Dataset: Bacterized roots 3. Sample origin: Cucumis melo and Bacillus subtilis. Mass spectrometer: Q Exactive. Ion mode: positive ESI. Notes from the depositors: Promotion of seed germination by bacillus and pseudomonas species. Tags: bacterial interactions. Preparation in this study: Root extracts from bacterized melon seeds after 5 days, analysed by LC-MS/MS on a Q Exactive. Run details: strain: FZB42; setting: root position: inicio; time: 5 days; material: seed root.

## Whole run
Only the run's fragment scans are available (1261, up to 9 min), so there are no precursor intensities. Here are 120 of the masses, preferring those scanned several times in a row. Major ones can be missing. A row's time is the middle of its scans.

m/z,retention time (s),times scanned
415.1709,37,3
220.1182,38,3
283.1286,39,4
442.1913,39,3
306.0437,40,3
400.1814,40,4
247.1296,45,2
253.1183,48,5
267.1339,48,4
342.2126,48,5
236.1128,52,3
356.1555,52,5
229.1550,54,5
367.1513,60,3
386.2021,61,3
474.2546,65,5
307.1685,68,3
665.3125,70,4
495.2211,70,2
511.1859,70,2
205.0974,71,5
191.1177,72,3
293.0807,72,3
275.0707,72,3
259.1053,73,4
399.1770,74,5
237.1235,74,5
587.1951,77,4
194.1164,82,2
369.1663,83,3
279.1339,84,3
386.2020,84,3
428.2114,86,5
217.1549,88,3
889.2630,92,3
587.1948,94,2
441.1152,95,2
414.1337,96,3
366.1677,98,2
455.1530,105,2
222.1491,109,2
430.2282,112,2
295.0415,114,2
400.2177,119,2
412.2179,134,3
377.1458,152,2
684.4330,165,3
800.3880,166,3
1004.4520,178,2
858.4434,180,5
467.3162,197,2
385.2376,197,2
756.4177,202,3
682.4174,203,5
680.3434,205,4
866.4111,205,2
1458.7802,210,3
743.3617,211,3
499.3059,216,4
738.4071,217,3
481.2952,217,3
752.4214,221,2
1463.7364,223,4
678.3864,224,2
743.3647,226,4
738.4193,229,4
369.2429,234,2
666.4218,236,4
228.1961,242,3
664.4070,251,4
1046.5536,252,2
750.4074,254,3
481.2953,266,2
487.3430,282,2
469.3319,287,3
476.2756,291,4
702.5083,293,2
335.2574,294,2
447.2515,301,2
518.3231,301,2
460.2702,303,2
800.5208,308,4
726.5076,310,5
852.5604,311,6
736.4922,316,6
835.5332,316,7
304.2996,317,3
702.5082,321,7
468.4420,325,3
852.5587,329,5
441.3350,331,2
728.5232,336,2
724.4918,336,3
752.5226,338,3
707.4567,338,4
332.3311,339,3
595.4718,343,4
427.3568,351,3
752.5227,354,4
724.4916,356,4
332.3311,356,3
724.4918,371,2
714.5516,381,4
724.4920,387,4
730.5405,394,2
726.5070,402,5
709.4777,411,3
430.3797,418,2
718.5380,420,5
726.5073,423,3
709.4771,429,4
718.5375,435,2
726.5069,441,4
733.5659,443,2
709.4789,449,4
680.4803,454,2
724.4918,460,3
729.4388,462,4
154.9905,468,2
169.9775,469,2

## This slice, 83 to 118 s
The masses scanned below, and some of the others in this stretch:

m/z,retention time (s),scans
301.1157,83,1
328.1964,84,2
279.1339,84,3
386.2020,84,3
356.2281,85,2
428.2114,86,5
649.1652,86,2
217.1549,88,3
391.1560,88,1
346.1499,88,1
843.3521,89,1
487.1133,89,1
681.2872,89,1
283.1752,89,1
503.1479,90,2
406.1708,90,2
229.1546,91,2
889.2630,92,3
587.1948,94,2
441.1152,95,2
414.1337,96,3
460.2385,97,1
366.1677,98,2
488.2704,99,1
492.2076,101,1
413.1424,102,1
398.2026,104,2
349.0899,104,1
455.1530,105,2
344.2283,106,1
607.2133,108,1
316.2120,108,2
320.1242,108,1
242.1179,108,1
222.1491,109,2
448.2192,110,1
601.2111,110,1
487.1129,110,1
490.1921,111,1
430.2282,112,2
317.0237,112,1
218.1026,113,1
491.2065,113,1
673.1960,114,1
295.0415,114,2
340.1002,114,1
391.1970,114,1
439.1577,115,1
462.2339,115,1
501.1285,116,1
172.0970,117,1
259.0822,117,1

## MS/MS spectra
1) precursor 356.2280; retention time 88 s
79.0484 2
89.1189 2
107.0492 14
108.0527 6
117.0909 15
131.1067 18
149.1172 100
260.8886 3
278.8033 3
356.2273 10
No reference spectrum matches. Formula candidates: C15H34NO8+ 0.58. If right, neutral C15H30O8, [M+NH4]+. If C15H34NO8+: assigned product ions: 149.1172 C7H17O3+, 131.1067 C7H15O2+, 117.0909 C6H13O2+, 107.0492 C7H7O+.

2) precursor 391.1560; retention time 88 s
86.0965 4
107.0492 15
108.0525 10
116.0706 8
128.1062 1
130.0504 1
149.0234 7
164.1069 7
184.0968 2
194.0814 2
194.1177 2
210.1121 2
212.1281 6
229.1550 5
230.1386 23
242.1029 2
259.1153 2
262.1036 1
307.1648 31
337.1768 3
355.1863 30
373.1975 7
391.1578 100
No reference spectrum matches. No confident formula. Small ions: 164.1069 C10H14NO+, 116.0706 C5H10NO2+, 107.0492 C7H7O+, 86.0965 C5H12N+.

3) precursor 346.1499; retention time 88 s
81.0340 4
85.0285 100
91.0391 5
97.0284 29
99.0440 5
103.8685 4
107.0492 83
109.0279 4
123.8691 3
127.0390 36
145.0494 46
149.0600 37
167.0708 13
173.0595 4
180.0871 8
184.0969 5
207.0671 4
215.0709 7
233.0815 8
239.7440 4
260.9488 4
Tentatively O=C(O)CCc1ccc(OC2OC(CO)C(O)C(O)C2O)cc1 or a related isomer (C15H20O8, [M+NH4]+). Confidence 0.59.
Peak assignments: m/z 233.0815 C13H13O4+; m/z 215.0709 C13H11O3+; m/z 184.0969 C9H14NO3+; m/z 180.0871 C6H14NO5+; m/z 167.0708 C9H11O3+; m/z 149.0600 C9H9O2+; m/z 145.0494 C6H9O4+; m/z 127.0390 C6H7O3+; m/z 109.0279 C6H5O2+; m/z 107.0492 C7H7O+; m/z 99.0440 C5H7O2+; m/z 97.0284 C5H5O2+; m/z 91.0391 C3H7O3+; m/z 85.0285 C4H5O2+; m/z 81.0340 C5H5O+

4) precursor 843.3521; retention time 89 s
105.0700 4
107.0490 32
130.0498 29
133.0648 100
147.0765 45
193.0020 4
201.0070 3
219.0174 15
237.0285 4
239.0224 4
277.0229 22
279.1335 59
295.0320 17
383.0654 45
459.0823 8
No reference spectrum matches. No confident formula. Small ions: 147.0765 C5H11N2O3+, 130.0498 C5H8NO3+, 107.0490 C7H7O+.

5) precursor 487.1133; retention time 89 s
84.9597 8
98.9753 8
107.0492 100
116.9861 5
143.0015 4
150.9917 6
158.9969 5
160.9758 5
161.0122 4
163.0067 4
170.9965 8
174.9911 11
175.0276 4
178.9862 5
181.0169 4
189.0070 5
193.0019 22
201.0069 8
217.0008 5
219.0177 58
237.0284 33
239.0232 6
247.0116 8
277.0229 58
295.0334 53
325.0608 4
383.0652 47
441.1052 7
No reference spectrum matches. Formula candidates: C18H23N4O10S+ 0.41. Small ions: 107.0492 C7H7O+.

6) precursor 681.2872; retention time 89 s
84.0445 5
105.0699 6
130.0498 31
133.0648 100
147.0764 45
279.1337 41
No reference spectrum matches. Formula candidates: C32H45N2O14+ 0.46. Small ions: 147.0764 C5H11N2O3+, 130.0498 C5H8NO3+, 105.0699 C8H9+.

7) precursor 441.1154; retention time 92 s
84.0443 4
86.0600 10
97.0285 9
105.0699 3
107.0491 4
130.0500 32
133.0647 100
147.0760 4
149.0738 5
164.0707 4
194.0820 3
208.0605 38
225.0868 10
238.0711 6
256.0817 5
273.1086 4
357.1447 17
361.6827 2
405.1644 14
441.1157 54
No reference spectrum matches. Formula candidates: C19H25N2O6S2+ 0.57; C18H21N2O11+ 0.20. If right, neutral C19H24N2O6S2, [M+H]+. If C19H25N2O6S2+: fragment formulas: 357.1447 C19H21N2O5+, 225.0868 C10H13N2O4+, 208.0605 C10H10NO4+, 164.0707 C9H10NO2+, 149.0738 C5H13N2OS+, 133.0647 C9H9O+, 130.0500 C5H8NO3+, 107.0491 C7H7O+, 97.0285 C5H5O2+, 86.0600 C4H8NO+, 84.0443 C4H6NO+.

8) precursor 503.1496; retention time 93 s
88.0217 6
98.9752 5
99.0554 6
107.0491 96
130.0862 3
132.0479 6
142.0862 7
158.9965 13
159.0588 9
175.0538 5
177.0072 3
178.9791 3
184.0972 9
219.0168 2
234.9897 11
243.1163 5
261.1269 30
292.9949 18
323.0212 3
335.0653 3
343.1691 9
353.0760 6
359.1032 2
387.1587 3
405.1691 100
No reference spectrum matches. No confident formula. Small ions: 142.0862 C7H12NO2+, 107.0491 C7H7O+, 99.0554 C4H7N2O+.

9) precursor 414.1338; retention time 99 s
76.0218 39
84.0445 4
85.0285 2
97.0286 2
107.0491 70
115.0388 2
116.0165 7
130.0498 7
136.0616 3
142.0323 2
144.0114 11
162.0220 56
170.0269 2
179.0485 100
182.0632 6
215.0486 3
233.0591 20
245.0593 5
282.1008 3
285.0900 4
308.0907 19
Tentatively S-(4-Hydroxybenzyl)glutathione, NC(CCC(=O)NC(CSCc1ccc(O)cc1)C(=O)NCC(=O)O)C(=O)O or a related isomer (C17H23N3O7S, [M+H]+). Confidence 0.65.
Peak assignments: m/z 308.0907 C10H18N3O6S+; m/z 285.0900 C12H17N2O4S+; m/z 245.0593 C9H13N2O4S+; m/z 182.0632 C9H12NOS+; m/z 162.0220 C5H8NO3S+; m/z 144.0114 C5H6NO2S+; m/z 130.0498 C5H8NO3+; m/z 116.0165 C4H6NOS+; m/z 107.0491 C7H7O+; m/z 76.0218 C2H6NS+
Candidates for C17H23N3O7S [M+H]+, with the chance of each: S-(4-Hydroxybenzyl)glutathione, NC(CCC(=O)NC(CSCc1ccc(O)cc1)C(=O)NCC(=O)O)C(=O)O 0.17; NC(CCC(=O)NC(CSCc1ccccc1O)C(=O)NCC(=O)O)C(=O)O 0.03; none of these 0.80

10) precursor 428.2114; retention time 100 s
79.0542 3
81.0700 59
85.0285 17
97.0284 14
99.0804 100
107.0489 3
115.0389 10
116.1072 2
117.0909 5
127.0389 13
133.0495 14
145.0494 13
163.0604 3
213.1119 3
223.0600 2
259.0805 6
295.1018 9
Ion C17H34NO11+, likely [M+NH4]+ of C17H30O11; structure open. This scan alone may not settle the call. Confidence 0.87.
Peak assignments: m/z 295.1018 C11H19O9+; m/z 145.0494 C6H9O4+; m/z 133.0495 C5H9O4+; m/z 127.0389 C6H7O3+; m/z 117.0909 C6H13O2+; m/z 115.0389 C5H7O3+; m/z 99.0804 C6H11O+; m/z 97.0284 C5H5O2+; m/z 85.0285 C4H5O2+; m/z 81.0700 C6H9+

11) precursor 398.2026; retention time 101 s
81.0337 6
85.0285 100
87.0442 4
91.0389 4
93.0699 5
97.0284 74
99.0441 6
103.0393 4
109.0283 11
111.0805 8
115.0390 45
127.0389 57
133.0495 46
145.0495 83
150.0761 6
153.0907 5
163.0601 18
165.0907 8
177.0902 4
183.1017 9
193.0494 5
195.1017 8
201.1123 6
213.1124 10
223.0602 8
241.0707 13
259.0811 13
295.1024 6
Tentatively C=C(C)CCOC1OC(COC2OCC(O)C(O)C2O)C(O)C(O)C1O or a related isomer (C16H28O10, [M+NH4]+). Confidence 0.52.
Peak assignments: m/z 295.1024 C11H19O9+; m/z 213.1124 C11H17O4+; m/z 201.1123 C10H17O4+; m/z 195.1017 C11H15O3+; m/z 193.0494 C10H9O4+; m/z 183.1017 C10H15O3+; m/z 177.0902 C11H13O2+; m/z 165.0907 C10H13O2+; m/z 163.0601 C6H11O5+; m/z 153.0907 C9H13O2+; m/z 150.0761 C5H12NO4+; m/z 145.0495 C6H9O4+; m/z 133.0495 C5H9O4+; m/z 127.0389 C6H7O3+; m/z 115.0390 C5H7O3+; m/z 111.0805 C7H11O+; m/z 109.0283 C6H5O2+; m/z 103.0393 C4H7O3+; m/z 99.0441 C5H7O2+; m/z 97.0284 C5H5O2+; m/z 93.0699 C7H9+; m/z 87.0442 C4H7O2+; m/z 85.0285 C4H5O2+; m/z 81.0337 C5H5O+
Candidates for C16H28O10 [M+NH4]+, with the chance of each: C=C(C)CCOC1OC(COC2OCC(O)C(O)C2O)C(O)C(O)C1O 0.08; C=C(C)CCOC1OC(COC2OC(CO)C(O)C2O)C(O)C(O)C1O 0.05; CCC=CCOC1OC(COC2OCC(O)C(O)C2O)C(O)C(O)C1O 0.05; none of these 0.82

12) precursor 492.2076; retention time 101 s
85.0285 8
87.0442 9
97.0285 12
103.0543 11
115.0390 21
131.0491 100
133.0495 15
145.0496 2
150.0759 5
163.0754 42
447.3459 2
Ion C21H34NO12+, likely [M+NH4]+ of C21H30O12; structure open. Confidence 1.00.
Peak assignments: m/z 163.0754 C10H11O2+; m/z 150.0759 C5H12NO4+; m/z 133.0495 C5H9O4+; m/z 131.0491 C9H7O+; m/z 115.0390 C5H7O3+; m/z 103.0543 C8H7+; m/z 97.0285 C5H5O2+; m/z 87.0442 C4H7O2+; m/z 85.0285 C4H5O2+
Candidates for C21H30O12 [M+NH4]+, with the chance of each: COc1cc(C=CCO)ccc1OC1OC(CO)C(O)C(OC2OCC(O)(CO)C2O)C1O 0.06; COc1cc(C=CCOC2OC(COC3OCC(O)(CO)C3O)C(O)C(O)C2O)ccc1O 0.04; COc1cc(C=CCO)ccc1OC1OC(COC2OCC(O)(CO)C2O)C(O)C(O)C1O 0.04; none of these 0.86

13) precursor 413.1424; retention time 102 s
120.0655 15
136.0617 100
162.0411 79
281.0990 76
Likely N6-Threonylcarbamoyladenosine, CC(O)C(NC(=O)Nc1ncnc2c1ncn2C1OC(CO)C(O)C1O)C(=O)O (C15H20N6O8, [M+H]+). Confidence 0.76.
Peak assignments: m/z 281.0990 C10H13N6O4+; m/z 162.0411 C6H4N5O+; m/z 136.0617 C5H6N5+ protonated adenine; m/z 120.0655 C4H10NO3+
Candidates for C15H20N6O8 [M+H]+, with the chance of each: N6-Threonylcarbamoyladenosine, CC(O)C(NC(=O)Nc1ncnc2c1ncn2C1OC(CO)C(O)C1O)C(=O)O 0.76; none of these 0.24

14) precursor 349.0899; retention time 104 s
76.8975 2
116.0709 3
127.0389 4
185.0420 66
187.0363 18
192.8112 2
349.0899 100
Ion C15H18NaO8+, likely [M+Na]+ of C15H18O8; structure open. Confidence 0.75.
Peak assignments: m/z 349.0899 C15H18NaO8+ (precursor); m/z 187.0363 C9H8NaO3+; m/z 185.0420 C6H10NaO5+; m/z 127.0389 C6H7O3+
Candidates for C15H18O8 [M+Na]+, with the chance of each: O=C(O)C=Cc1ccc(OC2OC(CO)C(O)C(O)C2O)cc1 0.16; O=C(O)C=Cc1ccccc1OC1OC(CO)C(O)C(O)C1O 0.08; O=C(C=C(O)c1ccccc1)OC1OC(CO)C(O)C(O)C1O 0.03; none of these 0.73

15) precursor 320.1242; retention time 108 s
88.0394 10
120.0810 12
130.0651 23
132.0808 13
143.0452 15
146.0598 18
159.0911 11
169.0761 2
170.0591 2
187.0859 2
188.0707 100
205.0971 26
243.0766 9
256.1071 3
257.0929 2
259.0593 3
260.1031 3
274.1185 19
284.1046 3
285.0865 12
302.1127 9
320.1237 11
Tentatively aspartyltryptophan, NC(CC(=O)O)C(=O)NC(Cc1c[nH]c2ccccc12)C(=O)O or a related isomer (C15H17N3O5, [M+H]+). Confidence 0.56.
Peak assignments: m/z 320.1237 C15H18N3O5+ (precursor); m/z 302.1127 C15H16N3O4+ (loss of H2O); m/z 285.0865 C15H13N2O4+ (loss of H2O + NH3); m/z 274.1185 C14H16N3O3+ (loss of CH2O2); m/z 243.0766 C13H11N2O3+ (loss of C2H7NO2); m/z 205.0971 C11H13N2O2+; m/z 188.0707 C11H10NO2+; m/z 159.0911 C10H11N2+; m/z 146.0598 C9H8NO+; m/z 143.0452 C5H7N2O3+; m/z 132.0808 C9H10N+; m/z 130.0651 C9H8N+; m/z 120.0810 C8H10N+; m/z 88.0394 C3H6NO2+

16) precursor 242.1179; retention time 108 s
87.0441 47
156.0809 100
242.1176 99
Ion C15H16NO2+, likely [M]+ of C15H16NO2; structure open. Confidence 0.88.
Peak assignments: m/z 242.1176 C15H16NO2+ (precursor); m/z 156.0809 C11H10N+ (loss of C4H6O2); m/z 87.0441 C4H7O2+
Candidates for C15H16NO2 [M]+, with the chance of each: O=C(O)CCC[n+]1ccc(-c2ccccc2)cc1 (in silico) 0.22; none of these 0.78

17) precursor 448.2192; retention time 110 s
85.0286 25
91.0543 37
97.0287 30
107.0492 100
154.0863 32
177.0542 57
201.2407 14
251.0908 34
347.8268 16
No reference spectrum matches. No confident formula. Small ions: 154.0863 C8H12NO2+, 107.0492 C7H7O+, 97.0287 C5H5O2+, 91.0543 C7H7+, 85.0286 C4H5O2+. Possible markers: 91.0543 (benzyl or tropylium).

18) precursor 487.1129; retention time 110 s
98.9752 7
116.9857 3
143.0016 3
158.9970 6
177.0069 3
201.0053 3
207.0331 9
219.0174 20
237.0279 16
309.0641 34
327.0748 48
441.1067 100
Likely metal adduct ion. Confidence 0.55.

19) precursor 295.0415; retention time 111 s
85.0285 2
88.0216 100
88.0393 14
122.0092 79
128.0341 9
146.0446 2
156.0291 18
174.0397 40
Ion formula probably C9H15N2O5S2+. This ion alone may not settle the call. Confidence 0.72.
Peak assignments: m/z 156.0291 C6H6NO4+; m/z 128.0341 C5H6NO3+; m/z 88.0393 C3H6NO2+; m/z 88.0216 C3H6NS+

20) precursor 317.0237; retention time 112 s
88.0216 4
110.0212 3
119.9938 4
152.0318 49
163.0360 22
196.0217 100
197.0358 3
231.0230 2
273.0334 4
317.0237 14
Ion formula probably C9H14N2NaO5S2+. Confidence 0.73.
Peak assignments: m/z 317.0237 C9H14N2NaO5S2+ (precursor); m/z 152.0318 C5H7NNaO3+; m/z 119.9938 C3H6NS2+

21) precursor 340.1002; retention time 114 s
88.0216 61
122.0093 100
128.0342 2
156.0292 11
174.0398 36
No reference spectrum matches. Formula candidates: C11H22N3O5S2+ 0.37. Small ions: 174.0398 C6H8NO5+, 156.0292 C6H6NO4+.

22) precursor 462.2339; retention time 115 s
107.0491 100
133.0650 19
Ion formula probably C21H36NO10+. This scan alone may not settle the call. Confidence 0.75.
Peak assignments: m/z 133.0650 C9H9O+; m/z 107.0491 C7H7O+

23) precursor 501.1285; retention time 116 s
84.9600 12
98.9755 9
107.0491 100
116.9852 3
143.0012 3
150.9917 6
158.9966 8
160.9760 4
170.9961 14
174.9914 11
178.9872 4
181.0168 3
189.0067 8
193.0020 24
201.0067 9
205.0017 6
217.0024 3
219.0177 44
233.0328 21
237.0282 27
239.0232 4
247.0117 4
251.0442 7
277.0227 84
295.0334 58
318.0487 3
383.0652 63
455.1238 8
Likely metal adduct ion. Confidence 0.53.

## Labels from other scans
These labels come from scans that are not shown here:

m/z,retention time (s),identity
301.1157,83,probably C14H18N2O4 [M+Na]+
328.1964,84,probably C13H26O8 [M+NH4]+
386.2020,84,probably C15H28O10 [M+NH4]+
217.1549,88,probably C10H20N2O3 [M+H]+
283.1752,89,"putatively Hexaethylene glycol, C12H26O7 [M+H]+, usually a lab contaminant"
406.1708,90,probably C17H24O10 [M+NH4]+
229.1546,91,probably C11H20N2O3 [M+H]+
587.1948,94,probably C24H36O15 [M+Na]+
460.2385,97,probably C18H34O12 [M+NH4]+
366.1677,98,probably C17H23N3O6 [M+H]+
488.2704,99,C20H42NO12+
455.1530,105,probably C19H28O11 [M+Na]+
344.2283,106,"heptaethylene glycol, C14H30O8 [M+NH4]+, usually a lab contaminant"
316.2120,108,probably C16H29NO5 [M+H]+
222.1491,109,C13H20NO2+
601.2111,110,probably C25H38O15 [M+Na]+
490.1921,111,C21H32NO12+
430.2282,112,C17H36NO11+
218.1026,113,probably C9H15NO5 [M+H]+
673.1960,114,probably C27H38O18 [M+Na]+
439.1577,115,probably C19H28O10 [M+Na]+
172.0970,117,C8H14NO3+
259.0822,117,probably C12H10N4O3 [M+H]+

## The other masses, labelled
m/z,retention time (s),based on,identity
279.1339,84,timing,probably [M+H]+ of the molecule that gives 301.1157 (C14H18N2O4)
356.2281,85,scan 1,not assigned
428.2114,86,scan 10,probably C17H30O11 [M+NH4]+
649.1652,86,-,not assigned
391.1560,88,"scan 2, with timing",probably [M+Na]+ of the molecule that gives 386.2020 (C15H28O10)
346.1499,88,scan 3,"tentatively O=C(O)CCc1ccc(OC2OC(CO)C(O)C(O)C2O)cc1 or an isomer, C15H20O8 [M+NH4]+"
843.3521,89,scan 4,not assigned
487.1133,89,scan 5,not assigned
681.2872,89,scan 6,not assigned
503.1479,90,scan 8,not assigned
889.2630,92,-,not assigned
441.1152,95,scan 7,not assigned
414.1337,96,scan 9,"tentatively S-(4-Hydroxybenzyl)glutathione or an isomer, C17H23N3O7S [M+H]+"
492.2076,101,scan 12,probably C21H30O12 [M+NH4]+
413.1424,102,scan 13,"likely N6-Threonylcarbamoyladenosine, C15H20N6O8 [M+H]+"
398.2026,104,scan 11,"tentatively C=C(C)CCOC1OC(COC2OCC(O)C(O)C2O)C(O)C(O)C1O or an isomer, C16H28O10 [M+NH4]+"
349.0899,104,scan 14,probably C15H18O8 [M+Na]+
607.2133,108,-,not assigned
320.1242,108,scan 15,"tentatively aspartyltryptophan or an isomer, C15H17N3O5 [M+H]+"
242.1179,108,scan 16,probably C15H16NO2 [M]+
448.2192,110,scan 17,not assigned
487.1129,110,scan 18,probably a metal adduct ion
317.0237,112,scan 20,tentatively C9H14N2NaO5S2+
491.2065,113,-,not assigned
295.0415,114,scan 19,tentatively C9H15N2O5S2+
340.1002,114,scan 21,not assigned
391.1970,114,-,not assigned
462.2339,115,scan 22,tentatively C21H36NO10+
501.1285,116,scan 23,probably a metal adduct ion

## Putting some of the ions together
- At 83 s, 2 masses probably come from one molecule, C14H18N2O4: 301.1157 [M+Na]+ and 279.1339 [M+H]+.
- At 84 s, 2 masses probably come from one molecule, C15H28O10: 386.2020 [M+NH4]+ and 391.1560 [M+Na]+.